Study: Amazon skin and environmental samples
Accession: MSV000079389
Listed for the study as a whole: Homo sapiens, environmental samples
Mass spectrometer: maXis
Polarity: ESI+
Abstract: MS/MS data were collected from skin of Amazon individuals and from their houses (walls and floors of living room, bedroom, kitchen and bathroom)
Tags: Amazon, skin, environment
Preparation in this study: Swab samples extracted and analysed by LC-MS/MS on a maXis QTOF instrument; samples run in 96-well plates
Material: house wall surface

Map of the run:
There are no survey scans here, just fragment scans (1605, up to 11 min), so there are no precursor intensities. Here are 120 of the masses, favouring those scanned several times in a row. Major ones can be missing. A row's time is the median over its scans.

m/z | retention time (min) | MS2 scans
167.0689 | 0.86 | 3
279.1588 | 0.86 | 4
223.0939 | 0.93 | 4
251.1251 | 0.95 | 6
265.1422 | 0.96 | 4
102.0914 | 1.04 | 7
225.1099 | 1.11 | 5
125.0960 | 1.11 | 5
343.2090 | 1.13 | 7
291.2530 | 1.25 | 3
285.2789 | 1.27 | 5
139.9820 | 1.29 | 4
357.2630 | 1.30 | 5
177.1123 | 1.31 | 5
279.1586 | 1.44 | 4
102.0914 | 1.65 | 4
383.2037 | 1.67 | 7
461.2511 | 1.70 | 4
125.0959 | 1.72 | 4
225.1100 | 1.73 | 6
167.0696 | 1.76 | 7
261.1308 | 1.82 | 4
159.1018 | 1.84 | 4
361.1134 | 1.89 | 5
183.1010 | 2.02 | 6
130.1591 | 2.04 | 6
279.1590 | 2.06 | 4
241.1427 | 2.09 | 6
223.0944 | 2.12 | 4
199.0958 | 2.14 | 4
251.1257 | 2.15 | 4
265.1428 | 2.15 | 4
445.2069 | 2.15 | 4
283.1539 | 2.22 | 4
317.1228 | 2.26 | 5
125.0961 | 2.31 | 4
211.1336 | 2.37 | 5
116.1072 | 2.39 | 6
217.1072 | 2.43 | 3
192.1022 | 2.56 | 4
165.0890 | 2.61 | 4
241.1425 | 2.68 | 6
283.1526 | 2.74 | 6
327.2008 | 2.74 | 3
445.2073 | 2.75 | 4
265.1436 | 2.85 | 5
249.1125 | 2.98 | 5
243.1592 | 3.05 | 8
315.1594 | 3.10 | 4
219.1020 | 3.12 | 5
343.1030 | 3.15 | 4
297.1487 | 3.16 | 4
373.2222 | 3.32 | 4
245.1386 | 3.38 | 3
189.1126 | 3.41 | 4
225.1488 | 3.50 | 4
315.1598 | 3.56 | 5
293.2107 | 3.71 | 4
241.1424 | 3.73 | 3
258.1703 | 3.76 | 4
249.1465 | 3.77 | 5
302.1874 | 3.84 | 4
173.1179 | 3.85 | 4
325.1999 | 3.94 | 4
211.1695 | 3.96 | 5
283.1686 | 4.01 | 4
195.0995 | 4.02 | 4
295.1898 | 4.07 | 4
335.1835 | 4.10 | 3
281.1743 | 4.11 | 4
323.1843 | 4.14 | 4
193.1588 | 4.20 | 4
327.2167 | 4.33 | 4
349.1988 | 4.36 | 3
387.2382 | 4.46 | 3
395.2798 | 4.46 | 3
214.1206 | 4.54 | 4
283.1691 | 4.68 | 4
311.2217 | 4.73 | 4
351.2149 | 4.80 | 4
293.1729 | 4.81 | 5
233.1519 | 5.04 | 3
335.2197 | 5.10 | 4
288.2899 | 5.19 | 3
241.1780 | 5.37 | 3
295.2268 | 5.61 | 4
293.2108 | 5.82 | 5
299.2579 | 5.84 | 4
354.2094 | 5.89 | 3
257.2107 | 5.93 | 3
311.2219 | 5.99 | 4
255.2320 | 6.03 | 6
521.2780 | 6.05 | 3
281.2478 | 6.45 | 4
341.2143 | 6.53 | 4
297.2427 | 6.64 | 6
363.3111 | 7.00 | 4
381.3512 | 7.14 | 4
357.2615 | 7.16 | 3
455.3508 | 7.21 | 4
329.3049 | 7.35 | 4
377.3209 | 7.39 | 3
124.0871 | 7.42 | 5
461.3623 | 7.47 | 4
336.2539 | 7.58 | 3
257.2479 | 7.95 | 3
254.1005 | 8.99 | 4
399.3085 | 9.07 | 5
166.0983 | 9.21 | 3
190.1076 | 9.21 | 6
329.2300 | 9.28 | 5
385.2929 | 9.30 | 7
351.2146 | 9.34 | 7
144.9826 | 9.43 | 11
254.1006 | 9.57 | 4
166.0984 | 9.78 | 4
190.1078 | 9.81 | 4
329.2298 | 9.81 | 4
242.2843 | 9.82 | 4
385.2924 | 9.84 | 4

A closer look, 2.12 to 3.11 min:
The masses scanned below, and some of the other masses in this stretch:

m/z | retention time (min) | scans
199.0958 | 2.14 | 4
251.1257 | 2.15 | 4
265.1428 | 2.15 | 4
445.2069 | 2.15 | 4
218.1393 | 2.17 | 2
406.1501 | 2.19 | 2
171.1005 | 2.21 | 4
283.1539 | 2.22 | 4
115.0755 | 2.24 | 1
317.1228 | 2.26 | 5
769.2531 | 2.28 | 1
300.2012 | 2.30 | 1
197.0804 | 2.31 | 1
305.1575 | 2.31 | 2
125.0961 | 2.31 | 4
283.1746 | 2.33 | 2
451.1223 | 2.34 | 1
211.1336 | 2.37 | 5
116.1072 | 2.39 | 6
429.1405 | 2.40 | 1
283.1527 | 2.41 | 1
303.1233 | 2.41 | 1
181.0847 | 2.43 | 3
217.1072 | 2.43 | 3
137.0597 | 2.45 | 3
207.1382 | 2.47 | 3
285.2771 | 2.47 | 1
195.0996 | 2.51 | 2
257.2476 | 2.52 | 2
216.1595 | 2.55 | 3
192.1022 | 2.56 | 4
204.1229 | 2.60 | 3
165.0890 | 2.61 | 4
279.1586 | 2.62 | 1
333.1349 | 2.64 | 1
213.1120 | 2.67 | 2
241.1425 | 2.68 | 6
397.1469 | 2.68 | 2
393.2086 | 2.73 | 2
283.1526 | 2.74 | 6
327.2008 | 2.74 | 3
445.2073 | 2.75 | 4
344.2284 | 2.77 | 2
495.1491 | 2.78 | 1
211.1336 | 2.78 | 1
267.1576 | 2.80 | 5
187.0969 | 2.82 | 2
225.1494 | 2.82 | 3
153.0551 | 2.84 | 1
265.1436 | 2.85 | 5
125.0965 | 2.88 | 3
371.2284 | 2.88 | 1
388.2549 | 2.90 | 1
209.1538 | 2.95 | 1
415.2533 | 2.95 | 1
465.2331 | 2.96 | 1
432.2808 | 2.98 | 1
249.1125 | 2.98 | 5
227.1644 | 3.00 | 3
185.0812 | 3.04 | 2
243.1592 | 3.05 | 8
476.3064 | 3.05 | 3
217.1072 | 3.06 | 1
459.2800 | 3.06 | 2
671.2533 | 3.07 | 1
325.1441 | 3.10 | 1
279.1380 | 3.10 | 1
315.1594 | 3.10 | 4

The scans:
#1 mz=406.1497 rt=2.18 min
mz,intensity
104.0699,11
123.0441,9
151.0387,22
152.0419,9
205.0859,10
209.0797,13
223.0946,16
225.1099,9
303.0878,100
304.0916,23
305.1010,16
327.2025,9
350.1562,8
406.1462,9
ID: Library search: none. Formula: undetermined. Low-mass fragments fit 104.0699 C4H10NO2+.

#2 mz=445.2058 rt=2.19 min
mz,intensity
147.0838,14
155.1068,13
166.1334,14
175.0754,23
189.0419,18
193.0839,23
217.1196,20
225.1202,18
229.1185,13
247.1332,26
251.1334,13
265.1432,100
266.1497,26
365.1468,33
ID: Best ion formula, uncertain: C21H33O10+.

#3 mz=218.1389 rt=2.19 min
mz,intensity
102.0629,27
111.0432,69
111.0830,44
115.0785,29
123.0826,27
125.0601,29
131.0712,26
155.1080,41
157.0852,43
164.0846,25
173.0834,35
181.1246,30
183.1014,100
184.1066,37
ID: The ion is C10H20NO4+.

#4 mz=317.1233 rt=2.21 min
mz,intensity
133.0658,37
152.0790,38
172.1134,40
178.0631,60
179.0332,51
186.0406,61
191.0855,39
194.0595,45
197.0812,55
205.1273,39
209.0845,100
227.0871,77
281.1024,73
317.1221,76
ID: Best ion formula, uncertain: C14H21O8+. A better scan would help confirm this. Much of the strong signal is not assigned to this ion.

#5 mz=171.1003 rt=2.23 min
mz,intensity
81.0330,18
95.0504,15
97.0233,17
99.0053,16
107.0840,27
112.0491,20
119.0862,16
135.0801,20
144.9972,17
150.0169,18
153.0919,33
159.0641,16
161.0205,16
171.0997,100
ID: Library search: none. Formula: undetermined. Neutral losses: 2 H2O to 135.0801, CH2O2 + H2O to 107.0840.

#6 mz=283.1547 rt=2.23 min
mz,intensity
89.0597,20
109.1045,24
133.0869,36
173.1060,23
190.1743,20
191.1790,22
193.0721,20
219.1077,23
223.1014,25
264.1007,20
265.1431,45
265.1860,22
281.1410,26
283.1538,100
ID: Best ion formula, uncertain: C15H23O5+. Much of the strong signal is not assigned to this ion.

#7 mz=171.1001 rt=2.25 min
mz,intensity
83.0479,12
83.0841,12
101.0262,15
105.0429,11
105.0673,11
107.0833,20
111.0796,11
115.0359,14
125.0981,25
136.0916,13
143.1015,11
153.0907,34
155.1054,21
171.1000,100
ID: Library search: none. Formula: undetermined. Neutral losses: C2H4O2 to 111.0796, CH2O2 + H2O to 107.0833.

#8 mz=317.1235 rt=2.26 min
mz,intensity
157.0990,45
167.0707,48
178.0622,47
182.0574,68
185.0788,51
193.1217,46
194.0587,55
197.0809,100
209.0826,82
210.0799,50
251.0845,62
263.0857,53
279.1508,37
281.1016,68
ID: Best ion formula, uncertain: C14H21O8+. Much of the strong signal is not assigned to this ion.

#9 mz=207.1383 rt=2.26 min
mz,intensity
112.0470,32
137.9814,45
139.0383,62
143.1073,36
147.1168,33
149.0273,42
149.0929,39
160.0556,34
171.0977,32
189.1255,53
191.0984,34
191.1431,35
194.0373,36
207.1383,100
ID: Best ion formula, uncertain: C13H19O2+. Much of the strong signal is not assigned to this ion.

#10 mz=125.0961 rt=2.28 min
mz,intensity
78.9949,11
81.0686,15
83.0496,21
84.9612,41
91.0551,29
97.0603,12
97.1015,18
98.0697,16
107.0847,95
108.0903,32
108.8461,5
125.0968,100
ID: The ion is C8H13O+. A better scan would help confirm this. Estimated probability 0.95.
Assigned peaks: 83.0496 C5H7O+ (loss of C3H6); 91.0551 C7H7+; 97.1015 C7H13+ (loss of CO); 107.0847 C8H11+ (loss of H2O); 125.0968 C8H13O+ (precursor)
Ranked candidates for C8H12O [M+H]+: 2,3-Dimethyl-2-cyclohexen-1-one, CC1=C(C)C(=O)CCC1 0.04; 6-Methyl-3,5-heptadien-2-one, CC(=O)C=CC=C(C)C 0.03; 3,6-dimethylcyclohex-2-en-1-one, CC1=CC(=O)C(C)CC1 0.03; other 0.90

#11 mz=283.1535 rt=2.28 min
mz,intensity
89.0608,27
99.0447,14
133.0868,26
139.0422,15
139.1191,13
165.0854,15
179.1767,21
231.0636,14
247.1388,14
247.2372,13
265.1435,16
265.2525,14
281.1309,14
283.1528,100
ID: Best ion formula, uncertain: C15H23O5+. Much of the strong signal is not assigned to this ion.

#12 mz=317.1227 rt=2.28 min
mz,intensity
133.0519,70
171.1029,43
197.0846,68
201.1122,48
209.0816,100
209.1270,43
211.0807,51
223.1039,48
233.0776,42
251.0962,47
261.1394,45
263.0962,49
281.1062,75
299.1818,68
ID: Best ion formula, uncertain: C14H21O8+. A better scan would help confirm this. Much of the strong signal is not assigned to this ion.

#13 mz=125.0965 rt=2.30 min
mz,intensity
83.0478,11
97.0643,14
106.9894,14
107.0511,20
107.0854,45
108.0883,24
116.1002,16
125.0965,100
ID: Ion C8H13O+, likely [M+H]+ of C8H12O; structure open.

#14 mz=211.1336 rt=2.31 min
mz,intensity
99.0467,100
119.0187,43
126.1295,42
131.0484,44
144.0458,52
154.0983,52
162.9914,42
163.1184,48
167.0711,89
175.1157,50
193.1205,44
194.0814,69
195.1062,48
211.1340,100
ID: Best ion formula, uncertain: C12H19O3+. Much of the strong signal is not assigned to this ion.

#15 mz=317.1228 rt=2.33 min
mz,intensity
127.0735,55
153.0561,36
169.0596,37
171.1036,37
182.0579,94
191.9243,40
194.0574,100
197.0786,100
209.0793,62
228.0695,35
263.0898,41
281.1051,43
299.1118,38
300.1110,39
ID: Best ion formula, uncertain: C14H21O8+. A better scan would help confirm this. Much of the strong signal is not assigned to this ion.

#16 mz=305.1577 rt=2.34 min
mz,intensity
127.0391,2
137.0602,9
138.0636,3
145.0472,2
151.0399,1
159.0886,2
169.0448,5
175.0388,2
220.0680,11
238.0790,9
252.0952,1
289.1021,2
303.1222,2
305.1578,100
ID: The ion is C12H26NaO7+. This ion alone may not settle the call.

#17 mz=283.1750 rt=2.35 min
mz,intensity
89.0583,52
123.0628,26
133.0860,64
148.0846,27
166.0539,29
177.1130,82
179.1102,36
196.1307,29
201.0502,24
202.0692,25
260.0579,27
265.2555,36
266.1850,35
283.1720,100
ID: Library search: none. Formula: undetermined.

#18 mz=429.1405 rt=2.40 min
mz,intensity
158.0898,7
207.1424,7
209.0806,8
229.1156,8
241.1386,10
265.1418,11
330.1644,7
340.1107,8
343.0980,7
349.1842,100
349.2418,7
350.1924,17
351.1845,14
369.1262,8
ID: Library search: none. Formula: undetermined. Neutral losses: SO3 to 349.1842.

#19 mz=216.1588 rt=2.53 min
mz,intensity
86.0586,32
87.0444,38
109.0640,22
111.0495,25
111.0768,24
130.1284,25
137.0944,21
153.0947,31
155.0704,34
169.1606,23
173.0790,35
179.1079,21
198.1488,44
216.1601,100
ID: Best ion formula, uncertain: C11H22NO3+. Much of the strong signal is not assigned to this ion.

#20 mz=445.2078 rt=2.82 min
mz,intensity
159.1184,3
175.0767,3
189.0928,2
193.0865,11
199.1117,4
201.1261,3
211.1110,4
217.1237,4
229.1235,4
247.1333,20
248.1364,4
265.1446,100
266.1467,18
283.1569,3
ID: C21H32O10, [M+H]+: CC12COC(C)(CC(OC3OC(CO)C(O)C(O)C3O)C1)C2(O)C=CC(C)=CC(=O)O or an isomer (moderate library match).
Assigned peaks: 193.0865 C11H13O3+; 199.1117 C14H15O+; 211.1110 C15H15O+; 217.1237 C14H17O2+; 229.1235 C15H17O2+; 247.1333 C15H19O3+ (loss of C6H14O7); 265.1446 C15H21O4+ (loss of C6H12O6)

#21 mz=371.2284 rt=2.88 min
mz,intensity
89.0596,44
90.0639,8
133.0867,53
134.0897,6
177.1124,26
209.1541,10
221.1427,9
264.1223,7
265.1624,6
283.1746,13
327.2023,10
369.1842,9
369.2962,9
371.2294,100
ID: The ion is C16H35O9+. Estimated probability 0.98.
Assigned peaks: 89.0596 C4H9O2+; 133.0867 C6H13O3+; 177.1124 C8H17O4+ (loss of C8H18O5); 209.1541 C13H21O2+; 283.1746 C12H27O7+ (loss of C4H8O2); 327.2023 C14H31O8+ (loss of C2H4O); 371.2294 C16H35O9+ (precursor)

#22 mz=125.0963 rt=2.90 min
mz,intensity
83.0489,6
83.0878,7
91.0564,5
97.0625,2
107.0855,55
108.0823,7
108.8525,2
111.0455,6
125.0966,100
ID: The ion is C8H13O+. A better scan would help confirm this. Estimated probability 0.93.
Assigned peaks: 83.0489 C5H7O+ (loss of C3H6); 107.0855 C8H11+ (loss of H2O); 125.0966 C8H13O+ (precursor)

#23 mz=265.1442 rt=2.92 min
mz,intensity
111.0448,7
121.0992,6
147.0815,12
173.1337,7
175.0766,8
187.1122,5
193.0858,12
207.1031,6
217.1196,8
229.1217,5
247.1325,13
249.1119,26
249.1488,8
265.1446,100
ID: The ion is C15H21O4+. Estimated probability 1.00.
Assigned peaks: 111.0448 C6H7O2+ (loss of C9H14O2); 147.0815 C10H11O+ (loss of C5H10O3); 187.1122 C13H15O+ (loss of C2H6O3); 193.0858 C11H13O3+ (loss of C4H8O); 229.1217 C15H17O2+ (loss of 2 H2O); 247.1325 C15H19O3+ (loss of H2O); 249.1119 C14H17O4+ (loss of CH4); 265.1446 C15H21O4+ (precursor)

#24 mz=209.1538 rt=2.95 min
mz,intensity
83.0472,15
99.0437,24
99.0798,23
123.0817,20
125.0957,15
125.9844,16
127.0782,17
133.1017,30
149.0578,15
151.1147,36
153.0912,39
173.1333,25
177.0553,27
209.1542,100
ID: The ion is C13H21O2+.

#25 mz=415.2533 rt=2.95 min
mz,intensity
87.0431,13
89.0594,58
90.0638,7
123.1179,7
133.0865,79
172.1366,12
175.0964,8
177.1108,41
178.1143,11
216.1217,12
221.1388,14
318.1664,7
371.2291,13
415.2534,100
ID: Likely Nonaethylene glycol, OCCOCCOCCOCCOCCOCCOCCOCCOCCO (C18H38O10, [M+H]+). Estimated probability 0.83. Class: Organooxygen compounds.
Assigned peaks: 87.0431 C4H7O2+; 89.0594 C4H9O2+ from *CCOCCO; 123.1179 C9H15+; 133.0865 C6H13O3+ from *CCOCCOCCO; 175.0964 C8H15O4+; 221.1388 C10H21O5+ from *CCOCCOCCOCCOCCO; 371.2291 C16H35O9+ (loss of C2H4O); 415.2534 C18H39O10+ (precursor)
Ranked candidates for C18H38O10 [M+H]+: Nonaethylene glycol, OCCOCCOCCOCCOCCOCCOCCOCCOCCO 0.83; OCCOCCOCCOCC(COCCO)COCCOCCOCCO 0.05; other 0.12

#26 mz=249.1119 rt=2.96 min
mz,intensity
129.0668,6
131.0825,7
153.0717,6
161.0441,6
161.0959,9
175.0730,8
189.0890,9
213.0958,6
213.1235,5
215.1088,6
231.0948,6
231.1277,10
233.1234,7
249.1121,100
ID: Best ion formula, uncertain: C14H17O4+.

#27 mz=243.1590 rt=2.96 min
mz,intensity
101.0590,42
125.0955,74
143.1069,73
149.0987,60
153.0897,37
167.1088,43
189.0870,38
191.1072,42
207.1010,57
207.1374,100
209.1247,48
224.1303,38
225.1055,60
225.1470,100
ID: Best ion formula, uncertain: C13H23O4+. Much of the strong signal is not assigned to this ion.

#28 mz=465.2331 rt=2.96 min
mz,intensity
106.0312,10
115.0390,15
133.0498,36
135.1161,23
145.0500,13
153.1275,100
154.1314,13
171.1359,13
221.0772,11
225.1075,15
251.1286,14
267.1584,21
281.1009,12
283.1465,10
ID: Ion C21H37O11+, likely [M+H]+ of C21H36O11; structure open. Estimated probability 0.70.
Assigned peaks: 115.0390 C5H7O3+; 133.0498 C5H9O4+; 135.1161 C10H15+; 145.0500 C6H9O4+; 153.1275 C10H17O+; 251.1286 C14H19O4+; 267.1584 C15H23O4+ (loss of C6H14O7)

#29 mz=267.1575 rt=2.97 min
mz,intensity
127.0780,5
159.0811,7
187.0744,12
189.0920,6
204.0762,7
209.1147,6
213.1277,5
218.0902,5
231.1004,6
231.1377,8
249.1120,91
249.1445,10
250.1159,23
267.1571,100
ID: Best ion formula, uncertain: C15H23O4+. A better scan would help confirm this.

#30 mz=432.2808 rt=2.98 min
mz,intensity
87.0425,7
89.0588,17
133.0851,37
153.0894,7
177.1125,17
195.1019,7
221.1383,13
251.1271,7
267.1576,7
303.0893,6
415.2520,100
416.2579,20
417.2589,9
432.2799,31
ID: Comes out with scan 25, and the two masses fit one molecule, C18H38O10, as [M+H]+ there and [M+NH4]+ here. Likely Nonaethylene glycol, OCCOCCOCCOCCOCCOCCOCCOCCOCCO (C18H38O10, [M+NH4]+). Estimated probability 0.81. Class: Organooxygen compounds.
Assigned peaks: 89.0588 C4H9O2+ from *CCOCCO; 133.0851 C6H13O3+ from *CCOCCOCCO; 177.1125 C8H17O4+ from *CCOCCOCCOCCO; 195.1019 C11H15O3+; 221.1383 C10H21O5+ from *CCOCCOCCOCCOCCO; 415.2520 C18H39O10+ (loss of NH3); 432.2799 C18H42NO10+ (precursor)
Ranked candidates for C18H38O10 [M+NH4]+: Nonaethylene glycol, OCCOCCOCCOCCOCCOCCOCCOCCOCCO 0.81; other 0.19

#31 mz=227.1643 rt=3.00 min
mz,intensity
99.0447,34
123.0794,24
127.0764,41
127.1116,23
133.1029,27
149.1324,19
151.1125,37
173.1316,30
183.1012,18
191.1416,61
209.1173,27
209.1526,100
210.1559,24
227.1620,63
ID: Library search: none. Formula: undetermined. Neutral losses: H2O to 209.1526, 3 H2O to 173.1316. Low-mass fragments fit 151.1125 C10H15O+, 149.1324 C11H17+, 127.0764 C7H11O2+, 99.0447 C5H7O2+.

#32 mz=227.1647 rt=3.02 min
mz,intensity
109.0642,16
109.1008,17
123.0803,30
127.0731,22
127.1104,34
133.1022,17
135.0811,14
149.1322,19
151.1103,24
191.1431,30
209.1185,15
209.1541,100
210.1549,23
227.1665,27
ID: Ion C13H23O3+, likely [M+H]+ of C13H22O3; structure open. Estimated probability 0.92.
Assigned peaks: 109.0642 C7H9O+ (loss of C6H14O2); 109.1008 C8H13+ (loss of C5H10O3); 123.0803 C8H11O+ (loss of C5H12O2); 133.1022 C10H13+; 149.1322 C11H17+ (loss of C2H6O3); 191.1431 C13H19O+ (loss of 2 H2O); 209.1541 C13H21O2+ (loss of H2O); 227.1665 C13H23O3+ (precursor)

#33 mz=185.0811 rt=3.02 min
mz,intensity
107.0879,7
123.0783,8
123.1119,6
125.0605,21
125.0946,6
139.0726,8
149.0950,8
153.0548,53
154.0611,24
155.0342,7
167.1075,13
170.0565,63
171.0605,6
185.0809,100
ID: Ion C9H13O4+, likely [M+H]+ of C9H12O4; structure open. Estimated probability 0.80. Class: Phenols.
Assigned peaks: 125.0605 C7H9O2+ (loss of C2H4O2); 153.0548 C8H9O3+ (loss of CH4O); 155.0342 C7H7O4+ (loss of C2H6); 170.0565 C8H10O4+•; 185.0809 C9H13O4+ (precursor)
Ranked candidates for C9H12O4 [M+H]+: ubiquinol-0, COc1c(O)cc(C)c(O)c1OC 0.13; 2,4,5-trimethoxyphenol, COc1cc(OC)c(OC)cc1O 0.06; 2,3,5-trimethoxyphenol, COc1cc(O)c(OC)c(OC)c1 0.05; other 0.76

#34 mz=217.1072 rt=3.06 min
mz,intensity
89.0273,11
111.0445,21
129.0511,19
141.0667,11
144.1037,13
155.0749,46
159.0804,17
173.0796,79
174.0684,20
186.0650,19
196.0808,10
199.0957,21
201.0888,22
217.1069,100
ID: Best ion formula, uncertain: C10H17O5+.

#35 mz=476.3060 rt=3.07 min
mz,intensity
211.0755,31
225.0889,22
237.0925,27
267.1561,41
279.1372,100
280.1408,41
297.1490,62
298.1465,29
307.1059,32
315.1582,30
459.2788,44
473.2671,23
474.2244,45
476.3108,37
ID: Best ion formula, uncertain: C20H46NO11+. A better scan would help confirm this.

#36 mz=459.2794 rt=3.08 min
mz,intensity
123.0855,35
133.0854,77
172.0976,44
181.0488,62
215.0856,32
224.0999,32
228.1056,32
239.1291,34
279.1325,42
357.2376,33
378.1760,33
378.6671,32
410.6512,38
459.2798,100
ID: Best ion formula, uncertain: C20H43O11+. A better scan would help confirm this. Much of the strong signal is not assigned to this ion.

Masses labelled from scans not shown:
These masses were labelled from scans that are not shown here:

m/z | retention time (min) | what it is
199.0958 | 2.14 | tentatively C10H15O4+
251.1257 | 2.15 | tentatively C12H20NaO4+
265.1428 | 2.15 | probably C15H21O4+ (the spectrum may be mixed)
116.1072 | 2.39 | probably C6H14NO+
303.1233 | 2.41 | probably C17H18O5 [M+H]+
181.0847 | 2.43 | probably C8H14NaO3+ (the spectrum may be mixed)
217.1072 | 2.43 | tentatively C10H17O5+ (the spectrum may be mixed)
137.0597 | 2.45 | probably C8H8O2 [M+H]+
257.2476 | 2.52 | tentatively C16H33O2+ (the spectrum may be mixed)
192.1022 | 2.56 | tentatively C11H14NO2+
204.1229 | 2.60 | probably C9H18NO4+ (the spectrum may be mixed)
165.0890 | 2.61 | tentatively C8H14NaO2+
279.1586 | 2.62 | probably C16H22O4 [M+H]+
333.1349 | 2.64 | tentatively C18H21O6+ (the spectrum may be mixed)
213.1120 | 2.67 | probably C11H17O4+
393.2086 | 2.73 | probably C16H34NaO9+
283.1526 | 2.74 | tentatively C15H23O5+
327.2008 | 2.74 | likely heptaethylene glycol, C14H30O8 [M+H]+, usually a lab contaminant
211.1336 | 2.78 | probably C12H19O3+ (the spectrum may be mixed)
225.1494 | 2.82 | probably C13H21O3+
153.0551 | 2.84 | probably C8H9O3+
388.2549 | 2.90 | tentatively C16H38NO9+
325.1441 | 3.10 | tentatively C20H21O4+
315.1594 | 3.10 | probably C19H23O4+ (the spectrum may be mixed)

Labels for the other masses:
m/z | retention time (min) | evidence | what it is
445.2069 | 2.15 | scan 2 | tentatively C21H33O10+
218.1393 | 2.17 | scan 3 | probably C10H20NO4+
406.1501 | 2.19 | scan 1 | no label
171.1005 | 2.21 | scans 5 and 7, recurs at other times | no label (perhaps background, or a peak's tail)
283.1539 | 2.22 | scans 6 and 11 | tentatively C15H23O5+ (the spectrum may be mixed)
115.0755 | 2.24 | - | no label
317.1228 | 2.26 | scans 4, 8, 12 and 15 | tentatively C14H21O8+ (the spectrum may be mixed)
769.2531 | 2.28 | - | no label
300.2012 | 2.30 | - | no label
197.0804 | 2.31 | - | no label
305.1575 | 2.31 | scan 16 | probably C12H26NaO7+
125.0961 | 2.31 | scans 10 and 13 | probably C8H12O [M+H]+
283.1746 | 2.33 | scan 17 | no label
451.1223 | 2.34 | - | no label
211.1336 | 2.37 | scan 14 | tentatively C12H19O3+ (the spectrum may be mixed)
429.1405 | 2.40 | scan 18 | no label
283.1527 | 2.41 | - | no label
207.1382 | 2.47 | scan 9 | tentatively C13H19O2+ (the spectrum may be mixed)
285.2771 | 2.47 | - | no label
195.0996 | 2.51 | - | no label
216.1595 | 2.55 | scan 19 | tentatively C11H22NO3+ (the spectrum may be mixed)
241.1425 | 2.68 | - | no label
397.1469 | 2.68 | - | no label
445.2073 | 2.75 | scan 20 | tentatively CC(C=CC1(O)C2(C)COC1(C)CC(OC1OC(CO)C(O)C(O)C1O)C2)=CC(=O)O or an isomer, C21H32O10 [M+H]+
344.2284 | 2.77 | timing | probably [M+NH4]+ of the molecule that gives 327.2008 (likely heptaethylene glycol), usually a lab contaminant
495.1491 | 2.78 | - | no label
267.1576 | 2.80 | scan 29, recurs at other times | tentatively C15H23O4+ (perhaps background, or a peak's tail)
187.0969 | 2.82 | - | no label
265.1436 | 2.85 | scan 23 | C15H21O4+
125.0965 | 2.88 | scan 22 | probably C8H13O+
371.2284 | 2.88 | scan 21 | C16H35O9+, in a PEG-type series, so probably a contaminant
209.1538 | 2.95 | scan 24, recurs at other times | probably C13H21O2+ (perhaps background, or a peak's tail)
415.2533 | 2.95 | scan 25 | likely Nonaethylene glycol, C18H38O10 [M+H]+, usually a lab contaminant
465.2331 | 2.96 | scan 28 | probably C21H36O11 [M+H]+
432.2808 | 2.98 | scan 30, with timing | probably [M+NH4]+ of the molecule that gives 415.2533 (likely Nonaethylene glycol), usually a lab contaminant
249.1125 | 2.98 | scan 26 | tentatively C14H17O4+
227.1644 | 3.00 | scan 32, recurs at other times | probably C13H22O3 [M+H]+ (perhaps background, or a peak's tail)
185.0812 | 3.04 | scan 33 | probably C9H12O4 [M+H]+
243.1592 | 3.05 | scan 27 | tentatively C13H23O4+ (the spectrum may be mixed)
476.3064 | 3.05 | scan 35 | tentatively C20H46NO11+
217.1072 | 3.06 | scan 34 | tentatively C10H17O5+
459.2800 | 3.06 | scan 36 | tentatively C20H43O11+ (the spectrum may be mixed), in a PEG-type series, so probably a contaminant
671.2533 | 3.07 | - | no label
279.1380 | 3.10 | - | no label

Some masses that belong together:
- At 2.74 min, 2 masses probably come from one molecule, likely heptaethylene glycol (C14H30O8), usually a lab contaminant: 327.2008 [M+H]+ and 344.2284 [M+NH4]+.
- At 2.95 min, 2 masses probably come from one molecule, likely Nonaethylene glycol (C18H38O10), usually a lab contaminant: 415.2533 [M+H]+ and 432.2808 [M+NH4]+.